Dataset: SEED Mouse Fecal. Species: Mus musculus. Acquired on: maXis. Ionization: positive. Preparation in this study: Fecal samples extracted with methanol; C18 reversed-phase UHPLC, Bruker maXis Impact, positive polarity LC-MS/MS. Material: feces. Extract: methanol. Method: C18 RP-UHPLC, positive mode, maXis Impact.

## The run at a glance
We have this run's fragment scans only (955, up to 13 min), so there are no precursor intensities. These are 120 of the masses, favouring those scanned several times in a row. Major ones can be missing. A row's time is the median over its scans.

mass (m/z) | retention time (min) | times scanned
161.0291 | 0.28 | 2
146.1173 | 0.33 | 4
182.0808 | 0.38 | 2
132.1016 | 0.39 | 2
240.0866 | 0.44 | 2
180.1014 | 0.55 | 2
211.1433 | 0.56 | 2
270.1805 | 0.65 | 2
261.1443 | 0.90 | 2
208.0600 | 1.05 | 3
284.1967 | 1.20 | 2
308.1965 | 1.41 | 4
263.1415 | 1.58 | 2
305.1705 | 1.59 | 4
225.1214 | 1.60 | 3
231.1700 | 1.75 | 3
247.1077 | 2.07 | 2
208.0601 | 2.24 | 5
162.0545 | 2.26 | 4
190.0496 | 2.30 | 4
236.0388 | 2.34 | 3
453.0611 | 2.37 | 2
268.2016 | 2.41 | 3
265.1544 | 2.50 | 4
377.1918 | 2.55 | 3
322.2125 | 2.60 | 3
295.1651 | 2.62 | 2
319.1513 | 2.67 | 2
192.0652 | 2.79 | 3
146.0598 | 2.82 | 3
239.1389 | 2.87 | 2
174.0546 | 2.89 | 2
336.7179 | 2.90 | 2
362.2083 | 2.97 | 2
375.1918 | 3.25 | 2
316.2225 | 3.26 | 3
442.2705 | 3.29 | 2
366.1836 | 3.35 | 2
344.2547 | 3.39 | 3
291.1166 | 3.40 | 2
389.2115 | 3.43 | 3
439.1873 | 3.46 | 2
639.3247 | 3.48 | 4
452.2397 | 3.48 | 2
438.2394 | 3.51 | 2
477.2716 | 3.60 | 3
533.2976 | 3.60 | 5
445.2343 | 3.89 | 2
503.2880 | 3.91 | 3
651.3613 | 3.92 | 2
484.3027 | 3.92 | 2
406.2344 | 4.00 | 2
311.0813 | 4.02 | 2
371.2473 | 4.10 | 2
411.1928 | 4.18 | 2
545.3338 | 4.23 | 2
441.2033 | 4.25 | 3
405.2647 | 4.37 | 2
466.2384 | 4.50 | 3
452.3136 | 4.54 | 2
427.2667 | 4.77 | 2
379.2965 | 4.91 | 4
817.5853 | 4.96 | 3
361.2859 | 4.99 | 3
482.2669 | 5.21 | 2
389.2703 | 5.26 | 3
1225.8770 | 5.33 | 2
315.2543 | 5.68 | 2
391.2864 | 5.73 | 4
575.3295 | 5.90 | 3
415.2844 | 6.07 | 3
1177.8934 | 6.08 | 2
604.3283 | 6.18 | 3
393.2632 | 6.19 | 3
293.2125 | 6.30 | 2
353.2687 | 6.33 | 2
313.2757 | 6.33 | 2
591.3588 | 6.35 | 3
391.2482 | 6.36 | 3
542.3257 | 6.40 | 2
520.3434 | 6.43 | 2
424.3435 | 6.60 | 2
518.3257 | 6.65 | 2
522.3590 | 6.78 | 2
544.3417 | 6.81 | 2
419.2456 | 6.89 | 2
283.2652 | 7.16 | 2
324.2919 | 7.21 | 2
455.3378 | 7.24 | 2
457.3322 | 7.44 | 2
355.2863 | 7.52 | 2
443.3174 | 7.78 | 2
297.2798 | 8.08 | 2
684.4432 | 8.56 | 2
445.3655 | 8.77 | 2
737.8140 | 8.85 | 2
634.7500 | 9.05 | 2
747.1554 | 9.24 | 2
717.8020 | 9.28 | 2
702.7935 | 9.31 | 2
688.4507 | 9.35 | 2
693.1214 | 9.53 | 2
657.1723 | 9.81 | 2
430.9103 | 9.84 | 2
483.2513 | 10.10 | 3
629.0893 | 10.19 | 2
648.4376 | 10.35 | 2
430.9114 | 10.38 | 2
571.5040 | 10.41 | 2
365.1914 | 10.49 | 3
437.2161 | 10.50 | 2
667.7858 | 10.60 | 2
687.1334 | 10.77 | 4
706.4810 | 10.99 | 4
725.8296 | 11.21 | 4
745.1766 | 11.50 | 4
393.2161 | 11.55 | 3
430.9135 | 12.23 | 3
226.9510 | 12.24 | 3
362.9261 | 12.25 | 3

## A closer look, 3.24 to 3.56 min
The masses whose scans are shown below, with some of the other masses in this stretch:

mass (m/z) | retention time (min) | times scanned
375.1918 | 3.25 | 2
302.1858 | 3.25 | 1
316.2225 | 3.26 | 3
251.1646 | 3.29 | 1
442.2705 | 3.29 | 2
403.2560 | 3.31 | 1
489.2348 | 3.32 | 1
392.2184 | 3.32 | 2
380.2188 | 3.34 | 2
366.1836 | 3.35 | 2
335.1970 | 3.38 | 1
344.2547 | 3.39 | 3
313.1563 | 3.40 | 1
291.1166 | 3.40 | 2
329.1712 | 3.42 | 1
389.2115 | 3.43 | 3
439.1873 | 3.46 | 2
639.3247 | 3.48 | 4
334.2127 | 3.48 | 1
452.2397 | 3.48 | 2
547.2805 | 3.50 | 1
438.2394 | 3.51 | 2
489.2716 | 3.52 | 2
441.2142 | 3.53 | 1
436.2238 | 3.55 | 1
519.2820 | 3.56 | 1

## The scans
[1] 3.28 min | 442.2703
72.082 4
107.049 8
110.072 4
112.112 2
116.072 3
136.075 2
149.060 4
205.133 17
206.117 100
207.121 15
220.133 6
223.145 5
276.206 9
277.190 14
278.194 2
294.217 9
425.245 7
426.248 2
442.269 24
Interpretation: Ion C25H36N3O4+, likely [M+H]+ of C25H35N3O4; structure open. Class: Phenols.
Annotated peaks: 72.082 C4H10N+; 107.049 C7H7O+; 149.060 C9H9O2+; 205.133 C12H17N2O+; 206.117 C12H16NO2+; 220.133 C13H18NO2+; 223.145 C12H19N2O2+; 276.206 C16H26N3O+; 277.190 C16H25N2O2+; 294.217 C16H28N3O2+; 425.245 C25H33N2O4+ (loss of NH3); 442.269 C25H36N3O4+ precursor
Possible structures for C25H35N3O4 [M+H]+ (probability): NCCCCN(CCCNC(=O)CCc1ccc(O)cc1)C(=O)CCc1ccc(O)cc1 (in silico) (0.11); O=C(CCc1ccc(O)cc1)NCCCCNCCCNC(=O)CCc1ccc(O)cc1 (in silico) (0.05); none of these (0.84)

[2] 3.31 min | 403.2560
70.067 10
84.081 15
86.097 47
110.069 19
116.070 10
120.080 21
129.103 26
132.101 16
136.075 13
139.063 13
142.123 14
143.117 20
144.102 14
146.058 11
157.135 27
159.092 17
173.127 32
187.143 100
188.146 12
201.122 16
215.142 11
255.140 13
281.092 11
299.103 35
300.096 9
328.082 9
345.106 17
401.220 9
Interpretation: Ion C18H35N4O6+, likely [M+H]+ of C18H34N4O6; structure open. This scan alone may not settle the call.
Annotated peaks: 70.067 C4H8N+; 84.081 C5H10N+; 86.097 C5H12N+; 116.070 C5H10NO2+; 120.080 C8H10N+; 129.103 C6H13N2O+; 132.101 C6H14NO2+; 136.075 C8H10NO+; 142.123 C8H16NO+; 143.117 C7H15N2O+; 144.102 C7H14NO2+; 157.135 C8H17N2O+; 159.092 C10H11N2+; 187.143 C9H19N2O2+

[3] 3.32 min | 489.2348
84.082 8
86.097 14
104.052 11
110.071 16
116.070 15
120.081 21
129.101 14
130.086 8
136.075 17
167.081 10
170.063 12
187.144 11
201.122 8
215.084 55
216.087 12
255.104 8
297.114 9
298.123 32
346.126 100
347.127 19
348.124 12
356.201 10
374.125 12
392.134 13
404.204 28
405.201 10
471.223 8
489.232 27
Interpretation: Best ion formula, uncertain: C21H37N4O7S+. This spectrum alone may not be enough to confirm it.
Annotated peaks: 84.082 C5H10N+; 86.097 C5H12N+; 104.052 C4H10NS+; 110.071 C5H8N3+; 116.070 C5H10NO2+; 120.081 C8H10N+; 129.101 C6H13N2O+; 130.086 C6H12NO2+; 167.081 C8H11N2O2+; 170.063 C8H12NOS+; 187.144 C9H19N2O2+; 298.123 C13H20N3O3S+; 374.125 C16H24NO7S+

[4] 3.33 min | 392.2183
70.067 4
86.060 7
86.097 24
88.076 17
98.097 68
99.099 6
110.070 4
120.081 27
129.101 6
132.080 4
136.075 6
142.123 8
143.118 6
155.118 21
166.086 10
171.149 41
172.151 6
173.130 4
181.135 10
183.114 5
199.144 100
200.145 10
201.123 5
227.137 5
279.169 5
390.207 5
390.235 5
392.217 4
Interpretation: Best ion formula, uncertain: C20H30N3O5+.
Annotated peaks: 70.067 C4H8N+; 86.060 C4H8NO+; 86.097 C5H12N+; 88.076 C4H10NO+; 98.097 C6H12N+; 120.081 C8H10N+; 129.101 C6H13N2O+; 132.080 C9H10N+; 136.075 C8H10NO+; 142.123 C8H16NO+; 143.118 C7H15N2O+; 155.118 C8H15N2O+; 166.086 C9H12NO2+; 171.149 C9H19N2O+; 181.135 C10H17N2O+; 183.114 C9H15N2O2+; 199.144 C10H19N2O2+; 201.123 C9H17N2O3+; 279.169 C15H23N2O3+; 392.217 C20H30N3O5+ precursor

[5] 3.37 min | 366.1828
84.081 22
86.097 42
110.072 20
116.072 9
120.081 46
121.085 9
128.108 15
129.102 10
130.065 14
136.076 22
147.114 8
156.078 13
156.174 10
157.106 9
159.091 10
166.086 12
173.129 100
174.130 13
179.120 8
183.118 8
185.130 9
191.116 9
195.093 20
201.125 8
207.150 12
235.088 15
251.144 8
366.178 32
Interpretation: Ion C21H24N3O3+, likely [M+H]+ of C21H23N3O3; structure open. This scan alone may not settle the call.
Annotated peaks: 84.081 C5H10N+; 86.097 C5H12N+; 110.072 C5H8N3+; 116.072 C5H10NO2+; 120.081 C8H10N+; 128.108 C7H14NO+; 129.102 C6H13N2O+; 130.065 C9H8N+; 136.076 C8H10NO+; 147.114 C6H15N2O2+; 156.078 C6H10N3O2+; 159.091 C10H11N2+; 166.086 C9H12NO2+; 173.129 C8H17N2O2+; 179.120 C10H15N2O+; 183.118 C14H15+; 185.130 C9H17N2O2+; 191.116 C11H15N2O+; 195.093 C13H11N2+; 201.125 C9H17N2O3+; 207.150 C12H19N2O+; 235.088 C15H11N2O+; 251.144 C18H19O+; 366.178 C21H24N3O3+ precursor

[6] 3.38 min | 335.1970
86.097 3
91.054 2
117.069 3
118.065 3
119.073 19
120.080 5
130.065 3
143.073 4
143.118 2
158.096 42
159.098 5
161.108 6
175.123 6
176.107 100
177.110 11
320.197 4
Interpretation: Ion C18H27N2O4+, likely [M+H]+ of C18H26N2O4; structure open.
Annotated peaks: 120.080 C8H10N+; 158.096 C11H12N+; 161.108 C10H13N2+; 175.123 C11H15N2+; 176.107 C11H14NO+

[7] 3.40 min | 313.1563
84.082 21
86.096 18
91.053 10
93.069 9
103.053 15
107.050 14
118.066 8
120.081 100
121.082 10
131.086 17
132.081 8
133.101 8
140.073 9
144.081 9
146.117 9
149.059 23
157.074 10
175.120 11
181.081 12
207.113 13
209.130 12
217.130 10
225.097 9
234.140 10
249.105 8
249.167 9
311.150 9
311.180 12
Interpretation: Ion C18H21N2O3+, likely [M+H]+ of C18H20N2O3; structure open.
Annotated peaks: 84.082 C5H10N+; 86.096 C5H12N+; 93.069 C7H9+; 103.053 C8H7+; 107.050 C7H7O+; 118.066 C8H8N+; 120.081 C8H10N+; 131.086 C10H11+; 132.081 C9H10N+; 133.101 C10H13+; 144.081 C10H10N+; 149.059 C9H9O2+; 207.113 C11H15N2O2+; 209.130 C11H17N2O2+; 249.105 C16H13N2O+
Possible structures for C18H20N2O3 [M+H]+ (probability): Phe-Phe, NC(Cc1ccccc1)C(=O)NC(Cc1ccccc1)C(=O)O (0.28); none of these (0.72)

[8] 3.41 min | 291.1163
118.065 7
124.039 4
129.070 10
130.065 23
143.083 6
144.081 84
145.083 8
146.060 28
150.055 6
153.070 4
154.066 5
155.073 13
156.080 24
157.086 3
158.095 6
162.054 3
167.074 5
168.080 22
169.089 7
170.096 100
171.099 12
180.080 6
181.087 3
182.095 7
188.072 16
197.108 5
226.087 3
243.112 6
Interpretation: Ion C15H19N2O2S+, likely [M+H]+ of C15H18N2O2S; structure open.
Annotated peaks: 118.065 C8H8N+; 124.039 C6H6NO2+; 129.070 C10H9+; 130.065 C9H8N+; 143.083 C6H11N2O2+; 144.081 C10H10N+; 146.060 C9H8NO+; 150.055 C8H8NO2+; 154.066 C11H8N+; 156.080 C11H10N+; 168.080 C12H10N+; 170.096 C12H12N+; 180.080 C13H10N+; 188.072 C11H10NO2+; 197.108 C13H13N2+ (loss of C2H6O2S); 243.112 C14H15N2O2+ (loss of CH4S)
Possible structures for C15H18N2O2S [M+H]+ (probability): CSCCC1NC(C(=O)O)Cc2c1[nH]c1ccccc21 (in silico) (0.18); none of these (0.82)

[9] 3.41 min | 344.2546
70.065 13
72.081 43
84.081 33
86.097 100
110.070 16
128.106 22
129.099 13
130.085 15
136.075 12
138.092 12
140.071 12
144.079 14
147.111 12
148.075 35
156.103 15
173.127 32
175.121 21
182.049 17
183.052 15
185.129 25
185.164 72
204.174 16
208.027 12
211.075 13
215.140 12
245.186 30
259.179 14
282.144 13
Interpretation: Best ion formula, uncertain: C17H34N3O4+.
Annotated peaks: 70.065 C4H8N+; 72.081 C4H10N+; 84.081 C5H10N+; 86.097 C5H12N+; 110.070 C5H8N3+; 128.106 C7H14NO+; 136.075 C8H10NO+; 138.092 C8H12NO+; 140.071 C7H10NO2+; 148.075 C9H10NO+; 156.103 C8H14NO2+; 185.129 C9H17N2O2+; 185.164 C10H21N2O+; 204.174 C14H22N+; 215.140 C10H19N2O3+; 245.186 C12H25N2O3+ (loss of C5H9NO)
Possible structures for C17H33N3O4 [M+H]+ (probability): Leu-Val-Ile, CCC(C)C(NC(=O)C(NC(=O)C(N)CC(C)C)C(C)C)C(=O)O (0.09); Ile-Val-Ile, CCC(C)C(N)C(=O)NC(C(=O)NC(C(=O)O)C(C)CC)C(C)C (0.06); Val-Ile-Ile, CCC(C)C(NC(=O)C(NC(=O)C(N)C(C)C)C(C)CC)C(=O)O (0.05); Ile-Val-Leu, CCC(C)C(N)C(=O)NC(C(=O)NC(CC(C)C)C(=O)O)C(C)C (0.05); none of these (0.75)

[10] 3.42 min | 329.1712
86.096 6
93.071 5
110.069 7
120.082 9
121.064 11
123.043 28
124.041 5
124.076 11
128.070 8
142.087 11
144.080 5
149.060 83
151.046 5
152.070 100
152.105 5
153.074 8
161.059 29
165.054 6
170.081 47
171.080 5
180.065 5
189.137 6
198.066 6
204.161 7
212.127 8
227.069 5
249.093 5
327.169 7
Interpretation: Small ions: 120.082 C8H10N+, 93.071 C7H9+, 86.096 C5H12N+. Tentative formulas, best first: C15H25N2O6+, score 0.24. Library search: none.

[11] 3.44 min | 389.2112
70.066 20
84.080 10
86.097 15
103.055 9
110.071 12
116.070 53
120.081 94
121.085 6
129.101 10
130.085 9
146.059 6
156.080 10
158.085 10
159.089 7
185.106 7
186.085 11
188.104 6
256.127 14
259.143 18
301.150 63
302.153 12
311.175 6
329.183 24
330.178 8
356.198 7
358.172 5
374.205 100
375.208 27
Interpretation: Small ions: 116.070 C5H10NO2+, 86.097 C5H12N+, 84.080 C5H10N+, 70.066 C4H8N+. No formula scored well. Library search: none.

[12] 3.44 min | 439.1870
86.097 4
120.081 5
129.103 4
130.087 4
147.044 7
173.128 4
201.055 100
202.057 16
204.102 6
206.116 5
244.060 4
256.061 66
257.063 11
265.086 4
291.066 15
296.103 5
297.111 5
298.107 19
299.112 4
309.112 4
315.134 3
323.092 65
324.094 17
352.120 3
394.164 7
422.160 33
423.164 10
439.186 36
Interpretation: Ion C24H27N2O6+, likely [M+H]+ of C24H26N2O6; structure open.
Annotated peaks: 120.081 C8H10N+; 147.044 C9H7O2+; 173.128 C8H17N2O2+; 201.055 C12H9O3+; 204.102 C12H14NO2+; 256.061 C14H10NO4+; 291.066 C18H11O4+; 298.107 C17H16NO4+; 323.092 C19H15O5+; 394.164 C23H24NO5+ (loss of CH3NO); 422.160 C24H24NO6+ (loss of NH3); 439.186 C24H27N2O6+ precursor

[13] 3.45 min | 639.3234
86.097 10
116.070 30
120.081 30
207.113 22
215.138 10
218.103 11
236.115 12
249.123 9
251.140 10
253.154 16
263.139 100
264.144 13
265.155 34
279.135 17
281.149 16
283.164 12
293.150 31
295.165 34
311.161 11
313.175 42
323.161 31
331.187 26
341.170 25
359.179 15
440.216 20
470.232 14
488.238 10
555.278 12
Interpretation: Best ion formula, uncertain: C30H47N4O11+.
Annotated peaks: 86.097 C5H12N+; 116.070 C5H10NO2+; 120.081 C8H10N+; 207.113 C11H15N2O2+; 215.138 C10H19N2O3+; 218.103 C9H16NO5+; 236.115 C9H18NO6+; 251.140 C13H19N2O3+; 263.139 C14H19N2O3+; 265.155 C14H21N2O3+; 279.135 C14H19N2O4+; 311.161 C15H23N2O5+; 331.187 C15H27N2O6+; 440.216 C18H34NO11+; 488.238 C25H34N3O7+
Possible structures for C30H46N4O11 [M+H]+ (probability): CC(C)CC(NC(=O)C(NCC(=O)C(O)C(O)C(O)CO)C(C)O)C(=O)NC(Cc1ccccc1)C(=O)N1CCCC1C(=O)O (in silico) (0.14); none of these (0.86)

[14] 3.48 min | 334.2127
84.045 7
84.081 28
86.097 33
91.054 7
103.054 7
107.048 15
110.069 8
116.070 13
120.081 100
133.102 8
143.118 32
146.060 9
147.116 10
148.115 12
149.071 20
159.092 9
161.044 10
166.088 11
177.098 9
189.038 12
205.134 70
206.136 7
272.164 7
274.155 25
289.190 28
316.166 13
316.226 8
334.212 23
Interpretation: Best ion formula, uncertain: C18H28N3O3+. May be an in-source fragment.
Annotated peaks: 84.045 C4H6NO+; 84.081 C5H10N+; 86.097 C5H12N+; 91.054 C7H7+; 103.054 C8H7+; 116.070 C5H10NO2+; 120.081 C8H10N+; 133.102 C10H13+; 143.118 C7H15N2O+; 146.060 C9H8NO+; 147.116 C11H15+; 149.071 C8H9N2O+; 159.092 C10H11N2+; 166.088 C9H12NO2+; 205.134 C12H17N2O+; 272.164 C17H22NO2+ (loss of CH6N2O); 274.155 C15H20N3O2+ (loss of C3H8O); 289.190 C17H25N2O2+ (loss of CH3NO); 334.212 C18H28N3O3+ precursor

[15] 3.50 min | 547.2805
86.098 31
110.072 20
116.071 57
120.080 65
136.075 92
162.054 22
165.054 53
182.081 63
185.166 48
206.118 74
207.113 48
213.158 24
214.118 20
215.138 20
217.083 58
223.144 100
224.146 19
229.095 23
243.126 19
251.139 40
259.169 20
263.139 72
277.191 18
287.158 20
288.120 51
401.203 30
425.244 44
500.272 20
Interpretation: Small ions: 116.071 C5H10NO2+, 86.098 C5H12N+. No formula scored well. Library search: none.

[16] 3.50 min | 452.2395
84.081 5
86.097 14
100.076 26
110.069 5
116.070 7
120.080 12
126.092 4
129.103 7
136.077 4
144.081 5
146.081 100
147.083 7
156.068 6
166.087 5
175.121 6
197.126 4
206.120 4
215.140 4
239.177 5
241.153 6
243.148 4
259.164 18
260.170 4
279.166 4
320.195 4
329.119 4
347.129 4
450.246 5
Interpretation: Ion C22H34N3O7+, likely [M+H]+ of C22H33N3O7; structure open. Class: Carboxylic acids and derivatives. This scan alone may not settle the call.
Annotated peaks: 84.081 C5H10N+; 86.097 C5H12N+; 100.076 C5H10NO+; 116.070 C5H10NO2+; 120.080 C8H10N+; 126.092 C7H12NO+; 129.103 C6H13N2O+; 136.077 C8H10NO+; 144.081 C10H10N+; 146.081 C6H12NO3+; 156.068 C7H10NO3+; 166.087 C9H12NO2+; 206.120 C12H16NO2+; 239.177 C13H23N2O2+; 241.153 C12H21N2O3+; 259.164 C12H23N2O4+

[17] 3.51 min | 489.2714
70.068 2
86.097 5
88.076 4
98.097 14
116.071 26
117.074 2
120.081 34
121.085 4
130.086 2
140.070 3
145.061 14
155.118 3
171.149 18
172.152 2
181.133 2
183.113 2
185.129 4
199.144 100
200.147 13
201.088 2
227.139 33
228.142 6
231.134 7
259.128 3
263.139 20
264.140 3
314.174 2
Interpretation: Best ion formula, uncertain: C25H37N4O6+.
Annotated peaks: 86.097 C5H12N+; 98.097 C6H12N+; 116.071 C5H10NO2+; 120.081 C8H10N+; 145.061 C5H9N2O3+; 171.149 C9H19N2O+; 199.144 C10H19N2O2+; 227.139 C11H19N2O3+; 231.134 C10H19N2O4+; 263.139 C14H19N2O3+

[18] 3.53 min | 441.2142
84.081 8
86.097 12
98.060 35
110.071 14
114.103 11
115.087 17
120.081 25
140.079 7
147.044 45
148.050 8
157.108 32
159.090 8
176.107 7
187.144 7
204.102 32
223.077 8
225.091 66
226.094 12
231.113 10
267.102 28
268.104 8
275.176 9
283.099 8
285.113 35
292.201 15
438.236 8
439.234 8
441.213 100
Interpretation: Best ion formula, uncertain: C20H33N4O5S+. This spectrum alone may not be enough to confirm it.
Annotated peaks: 84.081 C5H10N+; 86.097 C5H12N+; 98.060 C5H8NO+; 110.071 C5H8N3+; 114.103 C5H12N3+; 115.087 C5H11N2O+; 120.081 C8H10N+; 147.044 C9H7O2+; 157.108 C6H13N4O+; 176.107 C11H14NO+; 187.144 C9H19N2O2+; 204.102 C12H14NO2+; 231.113 C13H15N2O2+; 275.176 C16H23N2O2+; 283.099 C14H19O4S+; 285.113 C17H17O4+; 292.201 C16H26N3O2+; 441.213 C20H33N4O5S+ precursor
Possible structures for C20H32N4O5S [M+H]+ (probability): CSCCC(N)C(=O)N1CCCC1C(=O)N1CCCC1C(=O)N1CCCC1C(=O)O (in silico) (0.12); none of these (0.88)

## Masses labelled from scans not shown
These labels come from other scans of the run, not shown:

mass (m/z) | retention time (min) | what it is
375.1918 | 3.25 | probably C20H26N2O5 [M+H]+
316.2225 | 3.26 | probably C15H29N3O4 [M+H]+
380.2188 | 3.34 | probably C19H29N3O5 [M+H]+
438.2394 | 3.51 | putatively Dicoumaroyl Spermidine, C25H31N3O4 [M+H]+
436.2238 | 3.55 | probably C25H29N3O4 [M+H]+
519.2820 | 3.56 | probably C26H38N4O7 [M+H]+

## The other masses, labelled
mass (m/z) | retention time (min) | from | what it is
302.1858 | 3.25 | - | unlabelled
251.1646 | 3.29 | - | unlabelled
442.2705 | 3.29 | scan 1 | probably C25H35N3O4 [M+H]+
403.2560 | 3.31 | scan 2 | probably C18H34N4O6 [M+H]+
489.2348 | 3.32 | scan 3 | tentatively C21H37N4O7S+
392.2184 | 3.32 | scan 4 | tentatively C20H30N3O5+
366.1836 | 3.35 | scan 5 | probably C21H23N3O3 [M+H]+
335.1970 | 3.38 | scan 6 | probably C18H26N2O4 [M+H]+
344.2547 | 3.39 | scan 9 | tentatively C17H34N3O4+
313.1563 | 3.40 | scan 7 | probably C18H20N2O3 [M+H]+
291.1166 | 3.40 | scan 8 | probably C15H18N2O2S [M+H]+
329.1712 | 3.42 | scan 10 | unlabelled
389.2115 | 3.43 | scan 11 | unlabelled
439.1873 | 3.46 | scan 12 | probably C24H26N2O6 [M+H]+
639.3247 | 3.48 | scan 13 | tentatively C30H47N4O11+
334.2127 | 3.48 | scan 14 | tentatively C18H28N3O3+
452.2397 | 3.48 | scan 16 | probably C22H33N3O7 [M+H]+
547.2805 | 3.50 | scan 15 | unlabelled
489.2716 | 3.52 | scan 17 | tentatively C25H37N4O6+
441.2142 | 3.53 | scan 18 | tentatively C20H33N4O5S+